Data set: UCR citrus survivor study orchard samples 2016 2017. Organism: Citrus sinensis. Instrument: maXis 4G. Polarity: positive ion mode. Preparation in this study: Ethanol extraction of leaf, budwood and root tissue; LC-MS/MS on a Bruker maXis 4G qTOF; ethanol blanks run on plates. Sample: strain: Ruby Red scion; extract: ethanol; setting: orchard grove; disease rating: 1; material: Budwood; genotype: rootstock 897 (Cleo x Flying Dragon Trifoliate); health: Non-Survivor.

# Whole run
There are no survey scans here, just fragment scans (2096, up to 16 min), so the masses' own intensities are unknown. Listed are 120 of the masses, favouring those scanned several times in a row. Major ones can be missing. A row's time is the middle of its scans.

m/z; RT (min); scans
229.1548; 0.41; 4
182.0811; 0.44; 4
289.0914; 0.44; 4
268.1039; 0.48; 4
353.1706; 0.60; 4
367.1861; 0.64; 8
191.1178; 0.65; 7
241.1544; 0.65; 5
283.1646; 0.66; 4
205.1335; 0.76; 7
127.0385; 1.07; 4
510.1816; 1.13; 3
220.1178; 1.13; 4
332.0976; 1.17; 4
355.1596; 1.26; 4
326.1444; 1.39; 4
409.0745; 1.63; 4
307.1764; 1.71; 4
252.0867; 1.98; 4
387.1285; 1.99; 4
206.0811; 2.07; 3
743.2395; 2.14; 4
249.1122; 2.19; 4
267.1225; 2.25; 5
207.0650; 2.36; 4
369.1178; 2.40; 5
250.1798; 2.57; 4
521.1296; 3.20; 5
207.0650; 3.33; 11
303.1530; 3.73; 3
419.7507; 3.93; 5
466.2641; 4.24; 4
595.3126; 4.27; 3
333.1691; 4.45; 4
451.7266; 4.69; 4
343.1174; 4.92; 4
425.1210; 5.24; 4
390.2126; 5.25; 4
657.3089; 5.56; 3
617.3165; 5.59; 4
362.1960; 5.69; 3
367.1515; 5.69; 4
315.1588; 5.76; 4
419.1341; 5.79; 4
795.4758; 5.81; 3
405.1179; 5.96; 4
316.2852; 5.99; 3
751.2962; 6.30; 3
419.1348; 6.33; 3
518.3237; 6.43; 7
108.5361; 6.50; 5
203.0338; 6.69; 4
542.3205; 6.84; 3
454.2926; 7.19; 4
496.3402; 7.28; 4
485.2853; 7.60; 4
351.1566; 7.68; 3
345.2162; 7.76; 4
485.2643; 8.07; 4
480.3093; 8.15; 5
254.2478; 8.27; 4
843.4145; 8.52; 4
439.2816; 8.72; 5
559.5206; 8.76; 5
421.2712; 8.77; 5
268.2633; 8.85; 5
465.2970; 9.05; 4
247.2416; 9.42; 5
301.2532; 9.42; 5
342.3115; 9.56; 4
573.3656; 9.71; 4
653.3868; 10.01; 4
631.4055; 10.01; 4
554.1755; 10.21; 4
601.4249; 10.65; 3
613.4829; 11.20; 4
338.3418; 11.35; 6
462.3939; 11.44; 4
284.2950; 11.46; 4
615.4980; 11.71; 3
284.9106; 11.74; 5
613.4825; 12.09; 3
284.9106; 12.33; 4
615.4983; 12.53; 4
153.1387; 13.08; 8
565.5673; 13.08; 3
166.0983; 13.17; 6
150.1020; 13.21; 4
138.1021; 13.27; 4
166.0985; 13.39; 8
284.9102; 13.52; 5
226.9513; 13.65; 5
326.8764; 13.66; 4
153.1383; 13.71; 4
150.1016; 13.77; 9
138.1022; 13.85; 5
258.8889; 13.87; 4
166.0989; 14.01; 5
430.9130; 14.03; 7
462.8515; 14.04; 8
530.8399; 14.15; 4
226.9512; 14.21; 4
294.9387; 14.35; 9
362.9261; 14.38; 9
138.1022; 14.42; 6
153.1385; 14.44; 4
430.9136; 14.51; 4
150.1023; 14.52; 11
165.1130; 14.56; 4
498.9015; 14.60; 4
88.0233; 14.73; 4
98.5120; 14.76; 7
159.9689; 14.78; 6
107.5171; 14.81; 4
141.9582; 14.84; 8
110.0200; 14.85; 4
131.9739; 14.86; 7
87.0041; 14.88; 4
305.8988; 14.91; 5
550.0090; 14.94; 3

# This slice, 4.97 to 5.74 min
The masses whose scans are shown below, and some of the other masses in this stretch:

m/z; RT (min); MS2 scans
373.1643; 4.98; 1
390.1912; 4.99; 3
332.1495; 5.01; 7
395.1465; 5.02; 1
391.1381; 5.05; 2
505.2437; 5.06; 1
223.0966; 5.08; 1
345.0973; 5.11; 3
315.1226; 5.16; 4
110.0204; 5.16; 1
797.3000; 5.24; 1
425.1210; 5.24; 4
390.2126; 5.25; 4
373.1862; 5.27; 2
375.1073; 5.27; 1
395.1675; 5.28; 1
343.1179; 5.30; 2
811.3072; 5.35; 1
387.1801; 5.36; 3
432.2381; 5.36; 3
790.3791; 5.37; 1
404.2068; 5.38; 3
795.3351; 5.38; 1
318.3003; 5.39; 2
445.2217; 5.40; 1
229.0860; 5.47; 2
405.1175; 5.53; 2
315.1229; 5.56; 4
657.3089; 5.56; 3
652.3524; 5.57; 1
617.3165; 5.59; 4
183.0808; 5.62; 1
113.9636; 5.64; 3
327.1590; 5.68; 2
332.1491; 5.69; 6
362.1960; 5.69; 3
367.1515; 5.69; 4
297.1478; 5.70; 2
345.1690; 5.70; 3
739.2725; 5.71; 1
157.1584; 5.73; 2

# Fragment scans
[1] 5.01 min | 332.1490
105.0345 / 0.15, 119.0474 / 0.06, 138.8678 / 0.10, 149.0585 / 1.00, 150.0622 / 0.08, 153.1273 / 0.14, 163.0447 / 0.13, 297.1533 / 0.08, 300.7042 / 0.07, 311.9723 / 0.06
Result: Best ion formula, uncertain: C18H22NO5+.

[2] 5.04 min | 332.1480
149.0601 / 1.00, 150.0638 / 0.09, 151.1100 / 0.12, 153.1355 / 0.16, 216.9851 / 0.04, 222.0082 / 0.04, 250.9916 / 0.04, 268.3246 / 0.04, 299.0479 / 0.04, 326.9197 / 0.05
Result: [M+NH4]+ of C18H18O5, probably Diethylene glycol dibenzoate, O=C(OCCOCCOC(=O)c1ccccc1)c1ccccc1. A better scan would help confirm this. (p = 0.77).
Candidates for C18H18O5 [M+NH4]+, with the chance of each: Diethylene glycol dibenzoate, O=C(OCCOCCOC(=O)c1ccccc1)c1ccccc1 77% | other 23%
Peak formulas, by exact mass: 149.0601 C9H9O2+ (*CCOC(=O)c1ccccc1)

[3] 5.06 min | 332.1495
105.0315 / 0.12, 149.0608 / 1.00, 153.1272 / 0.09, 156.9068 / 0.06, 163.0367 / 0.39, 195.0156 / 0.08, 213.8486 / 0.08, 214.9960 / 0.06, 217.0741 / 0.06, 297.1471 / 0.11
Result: Ion formula C18H22NO5+; adduct and structure open. A better scan would help confirm this.

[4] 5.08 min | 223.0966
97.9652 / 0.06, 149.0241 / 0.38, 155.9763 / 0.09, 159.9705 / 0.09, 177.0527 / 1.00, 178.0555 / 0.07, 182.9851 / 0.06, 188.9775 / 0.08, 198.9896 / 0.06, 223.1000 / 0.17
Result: C12H15O4+; most likely C12H14O4 as [M+H]+. No structure assigned. Some main peaks are unassigned, so the spectrum may be mixed.

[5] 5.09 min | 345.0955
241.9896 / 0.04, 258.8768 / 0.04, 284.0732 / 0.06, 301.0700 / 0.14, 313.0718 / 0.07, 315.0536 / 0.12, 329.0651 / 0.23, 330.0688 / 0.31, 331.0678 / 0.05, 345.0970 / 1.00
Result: Ion formula C18H17O7+; adduct and structure open. A better scan would help confirm this.

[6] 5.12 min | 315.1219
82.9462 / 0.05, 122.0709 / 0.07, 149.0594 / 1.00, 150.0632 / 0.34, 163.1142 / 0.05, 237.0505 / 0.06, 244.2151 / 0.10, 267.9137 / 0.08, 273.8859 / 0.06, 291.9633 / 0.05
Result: C18H19O5+; most likely C18H18O5 as [M+H]+. No structure assigned. A better scan would help confirm this. (p = 0.78).
Candidates for C18H18O5 [M+H]+, with the chance of each: Diethylene glycol dibenzoate, O=C(OCCOCCOC(=O)c1ccccc1)c1ccccc1 30% | other 70%
Peak formulas, by exact mass: 149.0594 C9H9O2+ (loss of C9H10O3)

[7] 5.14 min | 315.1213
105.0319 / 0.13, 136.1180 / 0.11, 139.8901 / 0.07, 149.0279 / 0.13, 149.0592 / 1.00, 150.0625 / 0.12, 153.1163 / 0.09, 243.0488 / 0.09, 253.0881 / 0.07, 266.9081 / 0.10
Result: Tentatively Diethylene glycol dibenzoate, O=C(OCCOCCOC(=O)c1ccccc1)c1ccccc1 or a related isomer (C18H18O5, [M+H]+). A better scan would help confirm this. (p = 0.53).
Candidates for C18H18O5 [M+H]+, with the chance of each: Diethylene glycol dibenzoate, O=C(OCCOCCOC(=O)c1ccccc1)c1ccccc1 31% | other 69%
Peak formulas, by exact mass: 149.0592 C9H9O2+ (loss of C9H10O3)

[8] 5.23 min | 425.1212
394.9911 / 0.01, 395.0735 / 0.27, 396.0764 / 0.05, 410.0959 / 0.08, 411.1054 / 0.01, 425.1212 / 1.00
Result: [M+Na]+ of C21H22O8, probably Nobiletin, COc1ccc(-c2cc(=O)c3c(OC)c(OC)c(OC)c(OC)c3o2)cc1OC. (p = 0.72). Likely class: Flavonoids.
Candidates for C21H22O8 [M+Na]+, with the chance of each: Nobiletin, COc1ccc(-c2cc(=O)c3c(OC)c(OC)c(OC)c(OC)c3o2)cc1OC 72% | other 28%
Peak formulas, by exact mass: 395.0735 C19H16NaO8+ (loss of C2H6) | 410.0959 C20H19NaO8+• | 425.1212 precursor

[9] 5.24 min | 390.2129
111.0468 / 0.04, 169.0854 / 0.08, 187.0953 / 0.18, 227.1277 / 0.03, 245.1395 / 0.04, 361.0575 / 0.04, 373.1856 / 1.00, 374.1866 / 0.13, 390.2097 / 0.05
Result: C18H32NO8+; most likely C18H28O8 as [M+NH4]+. No structure assigned. A better scan would help confirm this. (p = 0.83).
Peak formulas, by exact mass: 169.0854 C9H13O3+ | 187.0953 C9H15O4+ | 373.1856 C18H29O8+ (loss of NH3) | 390.2097 precursor

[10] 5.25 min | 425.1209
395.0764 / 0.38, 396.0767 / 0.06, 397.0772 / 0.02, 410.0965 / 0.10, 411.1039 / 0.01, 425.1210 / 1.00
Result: Ion formula C21H22NaO8+; adduct and structure open. A better scan would help confirm this.

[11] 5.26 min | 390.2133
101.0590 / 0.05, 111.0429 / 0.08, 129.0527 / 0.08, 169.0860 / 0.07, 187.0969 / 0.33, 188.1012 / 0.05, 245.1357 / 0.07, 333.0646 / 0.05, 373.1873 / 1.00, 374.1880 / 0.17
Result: Losses from the precursor: NH3 to 373.1873. By mass alone: 169.0860 C9H13O3+.

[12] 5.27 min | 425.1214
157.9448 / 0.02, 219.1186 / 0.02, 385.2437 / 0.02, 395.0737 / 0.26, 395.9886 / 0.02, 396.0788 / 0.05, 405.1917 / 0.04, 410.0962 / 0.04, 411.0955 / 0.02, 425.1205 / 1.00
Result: Best ion formula, uncertain: C21H22NaO8+. (p = 0.68).
Peak formulas, by exact mass: 395.0737 C19H16NaO8+ (loss of C2H6) | 410.0962 C20H19NaO8+• | 425.1205 precursor

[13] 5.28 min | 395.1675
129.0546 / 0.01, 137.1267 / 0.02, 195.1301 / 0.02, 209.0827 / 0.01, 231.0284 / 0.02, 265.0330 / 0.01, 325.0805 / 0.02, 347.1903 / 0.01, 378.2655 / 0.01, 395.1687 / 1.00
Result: Appears at about the same time as scan 9, and the two masses fit one molecule, C18H28O8, as [M+NH4]+ there and [M+Na]+ here. The ion is then C18H28NaO8+.

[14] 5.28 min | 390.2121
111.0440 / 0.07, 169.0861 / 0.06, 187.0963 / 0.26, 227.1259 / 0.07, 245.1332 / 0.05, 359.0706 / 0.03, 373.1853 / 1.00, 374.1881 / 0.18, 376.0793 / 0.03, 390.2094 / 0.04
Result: Best ion formula, uncertain: C19H28N5O4+. A better scan would help confirm this. (p = 0.69).
Peak formulas, by exact mass: 111.0440 C6H7O2+ | 169.0861 C9H13O3+ | 187.0963 C9H15O4+ | 373.1853 C19H25N4O4+ (loss of NH3) | 390.2094 precursor

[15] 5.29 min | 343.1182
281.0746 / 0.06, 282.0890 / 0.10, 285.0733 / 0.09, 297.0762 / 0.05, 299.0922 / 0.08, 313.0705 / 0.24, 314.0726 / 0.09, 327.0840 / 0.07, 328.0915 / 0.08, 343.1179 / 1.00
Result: Ion formula C19H19O6+; adduct and structure open. A better scan would help confirm this.

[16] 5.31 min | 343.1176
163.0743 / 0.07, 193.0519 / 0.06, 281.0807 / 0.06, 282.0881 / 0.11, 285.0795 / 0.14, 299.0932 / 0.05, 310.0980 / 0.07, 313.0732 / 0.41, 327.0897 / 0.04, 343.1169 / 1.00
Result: Ion formula C19H19O6+; adduct and structure open.

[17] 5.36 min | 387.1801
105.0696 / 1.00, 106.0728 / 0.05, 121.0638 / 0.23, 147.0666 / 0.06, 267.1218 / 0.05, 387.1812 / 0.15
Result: [M+H]+ of C22H26O6; best candidate, uncertain: Cc1ccc(C2OC3COC(c4ccc(C)cc4)OC3C(C(O)CO)O2)cc1. (p = 0.51).
Candidates for C22H26O6 [M+H]+, with the chance of each: Cc1ccc(C2OC3COC(c4ccc(C)cc4)OC3C(C(O)CO)O2)cc1 51% | Cc1ccc(C2OCC(C3OC(c4ccc(C)cc4)OC3C(O)CO)O2)cc1 5% | Cc1ccc(C2OCC(C(O)C(O)C3COC(c4ccc(C)cc4)O3)O2)cc1 4% | other 40%
Peak formulas, by exact mass: 105.0696 C8H9+ | 121.0638 C8H9O+ | 267.1218 C14H19O5+ (loss of C8H8O) | 387.1812 precursor

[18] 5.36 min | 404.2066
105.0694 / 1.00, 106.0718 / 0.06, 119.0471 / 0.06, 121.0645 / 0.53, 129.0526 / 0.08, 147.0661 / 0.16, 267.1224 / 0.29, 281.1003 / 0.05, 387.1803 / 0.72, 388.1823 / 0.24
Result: Elutes with scan 17, and together they fit one molecule, C22H26O6, as [M+H]+ there and [M+NH4]+ here. So this ion is probably C22H30NO6+.
Candidates for C22H26O6 [M+NH4]+, with the chance of each: Cc1ccc(C2OC3COC(c4ccc(C)cc4)OC3C(C(O)CO)O2)cc1 47% | Cc1cccc(C2OC3COC(c4cccc(C)c4)OC3C(C(O)CO)O2)c1 6% | Cc1ccccc1C1OC2COC(c3ccccc3C)OC2C(C(O)CO)O1 5% | Cc1ccc(C2OCC(C3OC(c4ccc(C)cc4)OC3C(O)CO)O2)cc1 4% | other 38%
Peak formulas, by exact mass: 105.0694 C8H9+ | 121.0645 C8H9O+ | 267.1224 C14H19O5+ (loss of C8H11NO) | 387.1803 C22H27O6+ (loss of NH3)

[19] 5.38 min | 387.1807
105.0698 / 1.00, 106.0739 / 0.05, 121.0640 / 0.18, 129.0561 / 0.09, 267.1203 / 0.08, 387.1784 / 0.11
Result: [M+H]+ of C22H26O6; best candidate, uncertain: Cc1ccc(C2OC3COC(c4ccc(C)cc4)OC3C(C(O)CO)O2)cc1. A better scan would help confirm this. (p = 0.52).
Candidates for C22H26O6 [M+H]+, with the chance of each: Cc1ccc(C2OC3COC(c4ccc(C)cc4)OC3C(C(O)CO)O2)cc1 52% | Cc1ccccc1C1OC2COC(c3ccccc3C)OC2C(C(O)CO)O1 3% | other 45%
Peak formulas, by exact mass: 105.0698 C8H9+ | 121.0640 C8H9O+ | 387.1784 precursor

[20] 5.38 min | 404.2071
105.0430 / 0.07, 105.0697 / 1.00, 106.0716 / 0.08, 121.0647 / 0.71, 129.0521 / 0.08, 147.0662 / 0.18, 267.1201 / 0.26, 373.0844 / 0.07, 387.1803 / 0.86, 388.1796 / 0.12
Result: Comes out with scan 17, and the two masses fit one molecule, C22H26O6, as [M+H]+ there and [M+NH4]+ here. That would make the ion C22H30NO6+.
Candidates for C22H26O6 [M+NH4]+, with the chance of each: Cc1ccc(C2OC3COC(c4ccc(C)cc4)OC3C(C(O)CO)O2)cc1 32% | Cc1cccc(C2OC3COC(c4cccc(C)c4)OC3C(C(O)CO)O2)c1 3% | other 65%
Peak formulas, by exact mass: 105.0697 C8H9+ | 121.0647 C8H9O+ | 387.1803 C22H27O6+ (loss of NH3)

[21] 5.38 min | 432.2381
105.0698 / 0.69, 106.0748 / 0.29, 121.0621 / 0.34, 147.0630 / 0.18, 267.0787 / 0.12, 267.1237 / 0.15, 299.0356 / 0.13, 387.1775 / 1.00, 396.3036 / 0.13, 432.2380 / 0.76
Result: By mass alone: 105.0698 C8H9+.

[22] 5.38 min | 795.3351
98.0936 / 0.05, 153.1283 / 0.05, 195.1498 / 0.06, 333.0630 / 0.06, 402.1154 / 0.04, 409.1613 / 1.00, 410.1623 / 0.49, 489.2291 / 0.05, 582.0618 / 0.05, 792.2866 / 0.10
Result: Elutes with scan 17, and the two masses fit one molecule, C22H26O6, as [M+H]+ there and [2M+Na]+ here. That would make the ion C44H52NaO12+.
Peak formulas, by exact mass: 409.1613 C22H26NaO6+ | 489.2291 C21H38NaO11+

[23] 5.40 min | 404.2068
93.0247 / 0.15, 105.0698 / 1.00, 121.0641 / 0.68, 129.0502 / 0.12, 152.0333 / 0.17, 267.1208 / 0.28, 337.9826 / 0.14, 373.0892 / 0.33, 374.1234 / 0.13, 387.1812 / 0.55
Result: Appears at about the same time as scan 17, and the two masses fit one molecule, C22H26O6, as [M+H]+ there and [M+NH4]+ here. That would make the ion C22H30NO6+.

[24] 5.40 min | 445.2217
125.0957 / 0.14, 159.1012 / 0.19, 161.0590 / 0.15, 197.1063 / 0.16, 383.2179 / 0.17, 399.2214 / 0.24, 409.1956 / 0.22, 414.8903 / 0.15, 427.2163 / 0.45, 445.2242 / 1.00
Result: C25H33O7+; most likely C25H32O7 as [M+H]+. No structure assigned.

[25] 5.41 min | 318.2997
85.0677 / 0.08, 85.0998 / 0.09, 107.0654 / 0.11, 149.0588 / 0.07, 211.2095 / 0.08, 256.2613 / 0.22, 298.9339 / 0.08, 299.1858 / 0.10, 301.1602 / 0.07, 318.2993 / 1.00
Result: Best ion formula, uncertain: C18H40NO3+.

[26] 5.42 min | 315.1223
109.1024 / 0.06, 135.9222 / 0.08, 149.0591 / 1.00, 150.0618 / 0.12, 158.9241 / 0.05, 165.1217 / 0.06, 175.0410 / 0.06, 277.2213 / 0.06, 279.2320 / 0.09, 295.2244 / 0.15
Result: C18H19O5+; most likely C18H18O5 as [M+H]+. No structure assigned. (p = 0.83).
Candidates for C18H18O5 [M+H]+, with the chance of each: Diethylene glycol dibenzoate, O=C(OCCOCCOC(=O)c1ccccc1)c1ccccc1 43% | other 57%
Peak formulas, by exact mass: 149.0591 C9H9O2+ (loss of C9H10O3)

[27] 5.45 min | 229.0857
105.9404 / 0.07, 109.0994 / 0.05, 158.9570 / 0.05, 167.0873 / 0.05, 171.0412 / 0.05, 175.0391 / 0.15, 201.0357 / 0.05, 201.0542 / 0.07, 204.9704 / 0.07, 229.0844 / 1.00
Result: Ion formula C14H13O3+; adduct and structure open.

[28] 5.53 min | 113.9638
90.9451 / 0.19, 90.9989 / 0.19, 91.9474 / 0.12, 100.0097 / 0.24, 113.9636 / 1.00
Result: Likely inorganic or metal-containing ion. A better scan would help confirm this. (p = 0.76)

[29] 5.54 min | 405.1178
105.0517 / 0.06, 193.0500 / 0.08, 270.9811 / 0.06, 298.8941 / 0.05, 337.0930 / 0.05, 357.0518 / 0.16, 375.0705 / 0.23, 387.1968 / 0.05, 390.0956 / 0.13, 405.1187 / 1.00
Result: C20H21O9+; most likely C20H20O9 as [M+H]+. No structure assigned.

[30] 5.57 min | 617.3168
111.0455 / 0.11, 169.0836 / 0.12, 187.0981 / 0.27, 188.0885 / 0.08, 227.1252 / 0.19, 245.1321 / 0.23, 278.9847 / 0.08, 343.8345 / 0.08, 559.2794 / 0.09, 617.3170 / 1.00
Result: Not annotated.

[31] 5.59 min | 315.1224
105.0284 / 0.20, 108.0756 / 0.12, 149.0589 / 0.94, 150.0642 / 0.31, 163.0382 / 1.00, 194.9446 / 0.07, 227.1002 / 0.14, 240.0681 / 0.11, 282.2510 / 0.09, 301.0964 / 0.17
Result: C18H19O5+; most likely C18H18O5 as [M+H]+. No structure assigned. (p = 0.81).
Candidates for C18H18O5 [M+H]+, with the chance of each: Diethylene glycol dibenzoate, O=C(OCCOCCOC(=O)c1ccccc1)c1ccccc1 22% | other 78%
Peak formulas, by exact mass: 149.0589 C9H9O2+ (loss of C9H10O3) | 163.0382 C9H7O3+ (loss of C9H12O2)

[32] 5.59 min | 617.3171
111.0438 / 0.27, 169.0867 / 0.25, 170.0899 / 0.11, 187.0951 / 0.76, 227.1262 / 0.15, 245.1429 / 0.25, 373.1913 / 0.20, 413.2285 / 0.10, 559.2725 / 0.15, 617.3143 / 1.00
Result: By mass alone: 111.0438 C6H7O2+.

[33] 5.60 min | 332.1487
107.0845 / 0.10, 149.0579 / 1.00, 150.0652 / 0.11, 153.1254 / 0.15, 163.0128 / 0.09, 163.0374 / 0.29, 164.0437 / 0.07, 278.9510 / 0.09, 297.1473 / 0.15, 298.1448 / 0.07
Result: Best ion formula, uncertain: C18H22NO5+. Some main peaks are unassigned, so the spectrum may be mixed.

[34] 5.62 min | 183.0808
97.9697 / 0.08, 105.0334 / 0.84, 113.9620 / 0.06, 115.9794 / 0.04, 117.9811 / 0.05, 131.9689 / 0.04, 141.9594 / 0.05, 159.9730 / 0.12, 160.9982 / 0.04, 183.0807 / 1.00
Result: Benzophenone, O=C(c1ccccc1)c1ccccc1; C13H10O, [M+H]+. No standard was run. (p = 0.91).
Candidates for C13H10O [M+H]+, with the chance of each: Benzophenone, O=C(c1ccccc1)c1ccccc1 91% | other 9%
Peak formulas, by exact mass: 105.0334 C7H5O+ benzoyl | 183.0807 precursor

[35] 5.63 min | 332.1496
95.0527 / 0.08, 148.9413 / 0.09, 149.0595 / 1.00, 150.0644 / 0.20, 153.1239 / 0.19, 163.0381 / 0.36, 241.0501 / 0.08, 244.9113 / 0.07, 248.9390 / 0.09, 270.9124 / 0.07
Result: Ion formula C18H22NO5+; adduct and structure open. A better scan would help confirm this. (p = 0.93).
Peak formulas, by exact mass: 149.0595 C9H9O2+ (loss of C9H13NO3) | 163.0381 C9H7O3+ (loss of C9H15NO2)

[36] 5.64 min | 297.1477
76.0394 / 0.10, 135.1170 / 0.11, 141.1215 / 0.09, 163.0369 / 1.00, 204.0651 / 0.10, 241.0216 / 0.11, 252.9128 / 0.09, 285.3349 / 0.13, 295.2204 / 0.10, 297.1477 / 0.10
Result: Ion formula C19H21O3+; adduct and structure open. A better scan would help confirm this. Some main peaks are unassigned, so the spectrum may be mixed.

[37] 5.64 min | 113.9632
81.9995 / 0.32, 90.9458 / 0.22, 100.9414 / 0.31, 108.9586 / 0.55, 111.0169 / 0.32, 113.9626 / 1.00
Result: Likely inorganic or metal-containing ion. (p = 0.65)

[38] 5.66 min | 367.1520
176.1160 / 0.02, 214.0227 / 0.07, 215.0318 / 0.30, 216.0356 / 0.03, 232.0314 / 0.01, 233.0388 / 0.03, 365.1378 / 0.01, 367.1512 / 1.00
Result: C20H24NaO5+; most likely C20H24O5 as [M+Na]+. No structure assigned. A better scan would help confirm this. (p = 0.78).
Peak formulas, by exact mass: 214.0227 C10H7NaO4+• | 215.0318 C10H8NaO4+ (loss of C10H16O) | 367.1512 precursor

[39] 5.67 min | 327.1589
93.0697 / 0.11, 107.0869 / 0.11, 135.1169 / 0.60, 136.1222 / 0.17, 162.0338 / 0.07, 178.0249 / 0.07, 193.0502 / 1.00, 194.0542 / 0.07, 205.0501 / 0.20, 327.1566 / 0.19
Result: Ion formula C20H23O4+; adduct and structure open. (p = 0.99).
Peak formulas, by exact mass: 93.0697 C7H9+ | 135.1169 C10H15+ (loss of C10H8O4) | 193.0502 C10H9O4+ (loss of C10H14) | 205.0501 C11H9O4+ (loss of C9H14) | 327.1566 precursor

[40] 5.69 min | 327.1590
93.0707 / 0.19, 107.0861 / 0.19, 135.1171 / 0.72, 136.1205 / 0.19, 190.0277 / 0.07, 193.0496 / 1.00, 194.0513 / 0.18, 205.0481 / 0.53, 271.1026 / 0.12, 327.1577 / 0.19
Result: Ion formula C20H23O4+; adduct and structure open. A better scan would help confirm this. (p = 0.94).
Candidates for C20H22O4 [M+H]+, with the chance of each: COc1cc(C=Cc2cc(O)cc(O)c2CC=C(C)C)ccc1O 8% | COc1cc(C=Cc2cc(O)c(CC=C(C)C)c(O)c2)ccc1O 6% | other 86%
Peak formulas, by exact mass: 93.0707 C7H9+ | 107.0861 C8H11+ | 135.1171 C10H15+ (loss of C10H8O4) | 193.0496 C10H9O4+ (loss of C10H14) | 327.1577 precursor

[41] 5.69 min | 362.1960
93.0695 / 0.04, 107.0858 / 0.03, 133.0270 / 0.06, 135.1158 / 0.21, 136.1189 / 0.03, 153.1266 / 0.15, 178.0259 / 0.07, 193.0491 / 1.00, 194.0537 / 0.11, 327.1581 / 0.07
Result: Elutes with scan 38, and the two masses fit one molecule, C20H24O5, as [M+Na]+ there and [M+NH4]+ here. That would make the ion C20H28NO5+.
Peak formulas, by exact mass: 135.1158 C10H15+ | 153.1266 C10H17O+ | 193.0491 C10H9O4+ (loss of C10H19NO) | 327.1581 C20H23O4+ (loss of H2O + NH3)

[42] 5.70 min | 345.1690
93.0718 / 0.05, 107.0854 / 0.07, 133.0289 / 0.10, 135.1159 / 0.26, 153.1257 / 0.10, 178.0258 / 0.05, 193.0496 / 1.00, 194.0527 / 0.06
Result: Comes out with scan 38, and the two masses fit one molecule, C20H24O5, as [M+Na]+ there and [M+H]+ here. So this ion is probably C20H25O5+.
Candidates for C20H24O5 [M+H]+, with the chance of each: COc1cc2ccc(=O)oc2cc1OCC=C(C)CCC=C(C)CO 10% | C=C(C)C(O)CCC(C)=CCOc1cc2oc(=O)ccc2cc1OC 7% | other 83%
Peak formulas, by exact mass: 107.0854 C8H11+ | 133.0289 C8H5O2+ | 135.1159 C10H15+ | 193.0496 C10H9O4+ (loss of C10H16O)

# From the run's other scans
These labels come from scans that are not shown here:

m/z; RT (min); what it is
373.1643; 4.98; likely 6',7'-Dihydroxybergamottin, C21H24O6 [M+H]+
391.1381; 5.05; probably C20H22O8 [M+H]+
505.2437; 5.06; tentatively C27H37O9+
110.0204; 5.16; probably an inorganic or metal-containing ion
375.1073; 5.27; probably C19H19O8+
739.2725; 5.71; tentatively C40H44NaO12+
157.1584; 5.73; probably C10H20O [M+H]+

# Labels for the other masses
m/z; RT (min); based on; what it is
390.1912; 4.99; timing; probably [M+NH4]+ of the molecule that gives 373.1643 (likely 6',7'-Dihydroxybergamottin)
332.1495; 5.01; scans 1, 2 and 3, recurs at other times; likely Diethylene glycol dibenzoate, C18H18O5 [M+NH4]+, usually a lab contaminant (perhaps background, or a peak's tail)
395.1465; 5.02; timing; probably [M+Na]+ of the molecule that gives 373.1643 (likely 6',7'-Dihydroxybergamottin)
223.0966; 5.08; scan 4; probably C12H14O4 [M+H]+ (the spectrum may be mixed)
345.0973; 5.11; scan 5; probably C18H17O7+
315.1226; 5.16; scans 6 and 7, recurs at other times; tentatively Diethylene glycol dibenzoate or an isomer, C18H18O5 [M+H]+, usually a lab contaminant (perhaps background, or a peak's tail)
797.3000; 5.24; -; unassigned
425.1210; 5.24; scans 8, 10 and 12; likely Nobiletin, C21H22O8 [M+Na]+
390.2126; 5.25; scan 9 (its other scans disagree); probably C18H28O8 [M+NH4]+
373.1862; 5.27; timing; probably [M+H]+ of the molecule that gives 390.2126 (C18H28O8)
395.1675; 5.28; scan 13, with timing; probably [M+Na]+ of the molecule that gives 390.2126 (C18H28O8)
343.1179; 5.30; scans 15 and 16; probably C19H19O6+
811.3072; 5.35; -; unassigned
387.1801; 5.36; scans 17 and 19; tentatively Cc1ccc(C2OC3COC(c4ccc(C)cc4)OC3C(C(O)CO)O2)cc1, C22H26O6 [M+H]+
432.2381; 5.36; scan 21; unassigned
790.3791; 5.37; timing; probably [2M+NH4]+ of the molecule that gives 387.1801 (C22H26O6)
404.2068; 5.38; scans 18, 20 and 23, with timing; probably [M+NH4]+ of the molecule that gives 387.1801 (C22H26O6)
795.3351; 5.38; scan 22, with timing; probably [2M+Na]+ of the molecule that gives 387.1801 (C22H26O6)
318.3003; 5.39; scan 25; tentatively C18H40NO3+
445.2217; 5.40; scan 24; probably C25H32O7 [M+H]+
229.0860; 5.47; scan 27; probably C14H13O3+
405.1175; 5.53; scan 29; probably C20H20O9 [M+H]+
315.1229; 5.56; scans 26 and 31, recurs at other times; probably C18H18O5 [M+H]+ (perhaps background, or a peak's tail)
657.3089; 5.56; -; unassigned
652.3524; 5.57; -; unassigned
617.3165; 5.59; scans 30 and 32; unassigned
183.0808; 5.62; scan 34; Benzophenone, C13H10O [M+H]+, usually a lab contaminant
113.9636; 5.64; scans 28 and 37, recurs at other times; probably an inorganic or metal-containing ion (perhaps background, or a peak's tail)
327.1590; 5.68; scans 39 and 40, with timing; probably [M+H-H2O]+ of the molecule that gives 362.1960 (C20H24O5)
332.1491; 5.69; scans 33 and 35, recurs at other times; tentatively C18H22NO5+ (the spectrum may be mixed) (perhaps background, or a peak's tail)
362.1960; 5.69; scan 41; probably C20H24O5 [M+NH4]+
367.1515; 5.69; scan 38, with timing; probably [M+Na]+ of the molecule that gives 362.1960 (C20H24O5)
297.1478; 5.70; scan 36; probably C19H21O3+ (the spectrum may be mixed)
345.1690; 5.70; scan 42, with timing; probably [M+H]+ of the molecule that gives 362.1960 (C20H24O5)

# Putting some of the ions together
- At 4.98 min, 3 masses probably come from one molecule, likely 6',7'-Dihydroxybergamottin (C21H24O6): 373.1643 [M+H]+, 395.1465 [M+Na]+ and 390.1912 [M+NH4]+.
- At 5.25 min, 3 masses probably come from one molecule, C18H28O8: 390.2126 [M+NH4]+, 373.1862 [M+H]+ and 395.1675 [M+Na]+.
- At 5.36 min, 4 masses probably come from one molecule, tentatively Cc1ccc(C2OC3COC(c4ccc(C)cc4)OC3C(C(O)CO)O2)cc1 (C22H26O6): 387.1801 [M+H]+, 404.2068 [M+NH4]+, 795.3351 [2M+Na]+ and 790.3791 [2M+NH4]+.
- At 5.69 min, 4 masses probably come from one molecule, C20H24O5: 362.1960 [M+NH4]+, 345.1690 [M+H]+, 367.1515 [M+Na]+ and 327.1590 [M+H-H2O]+.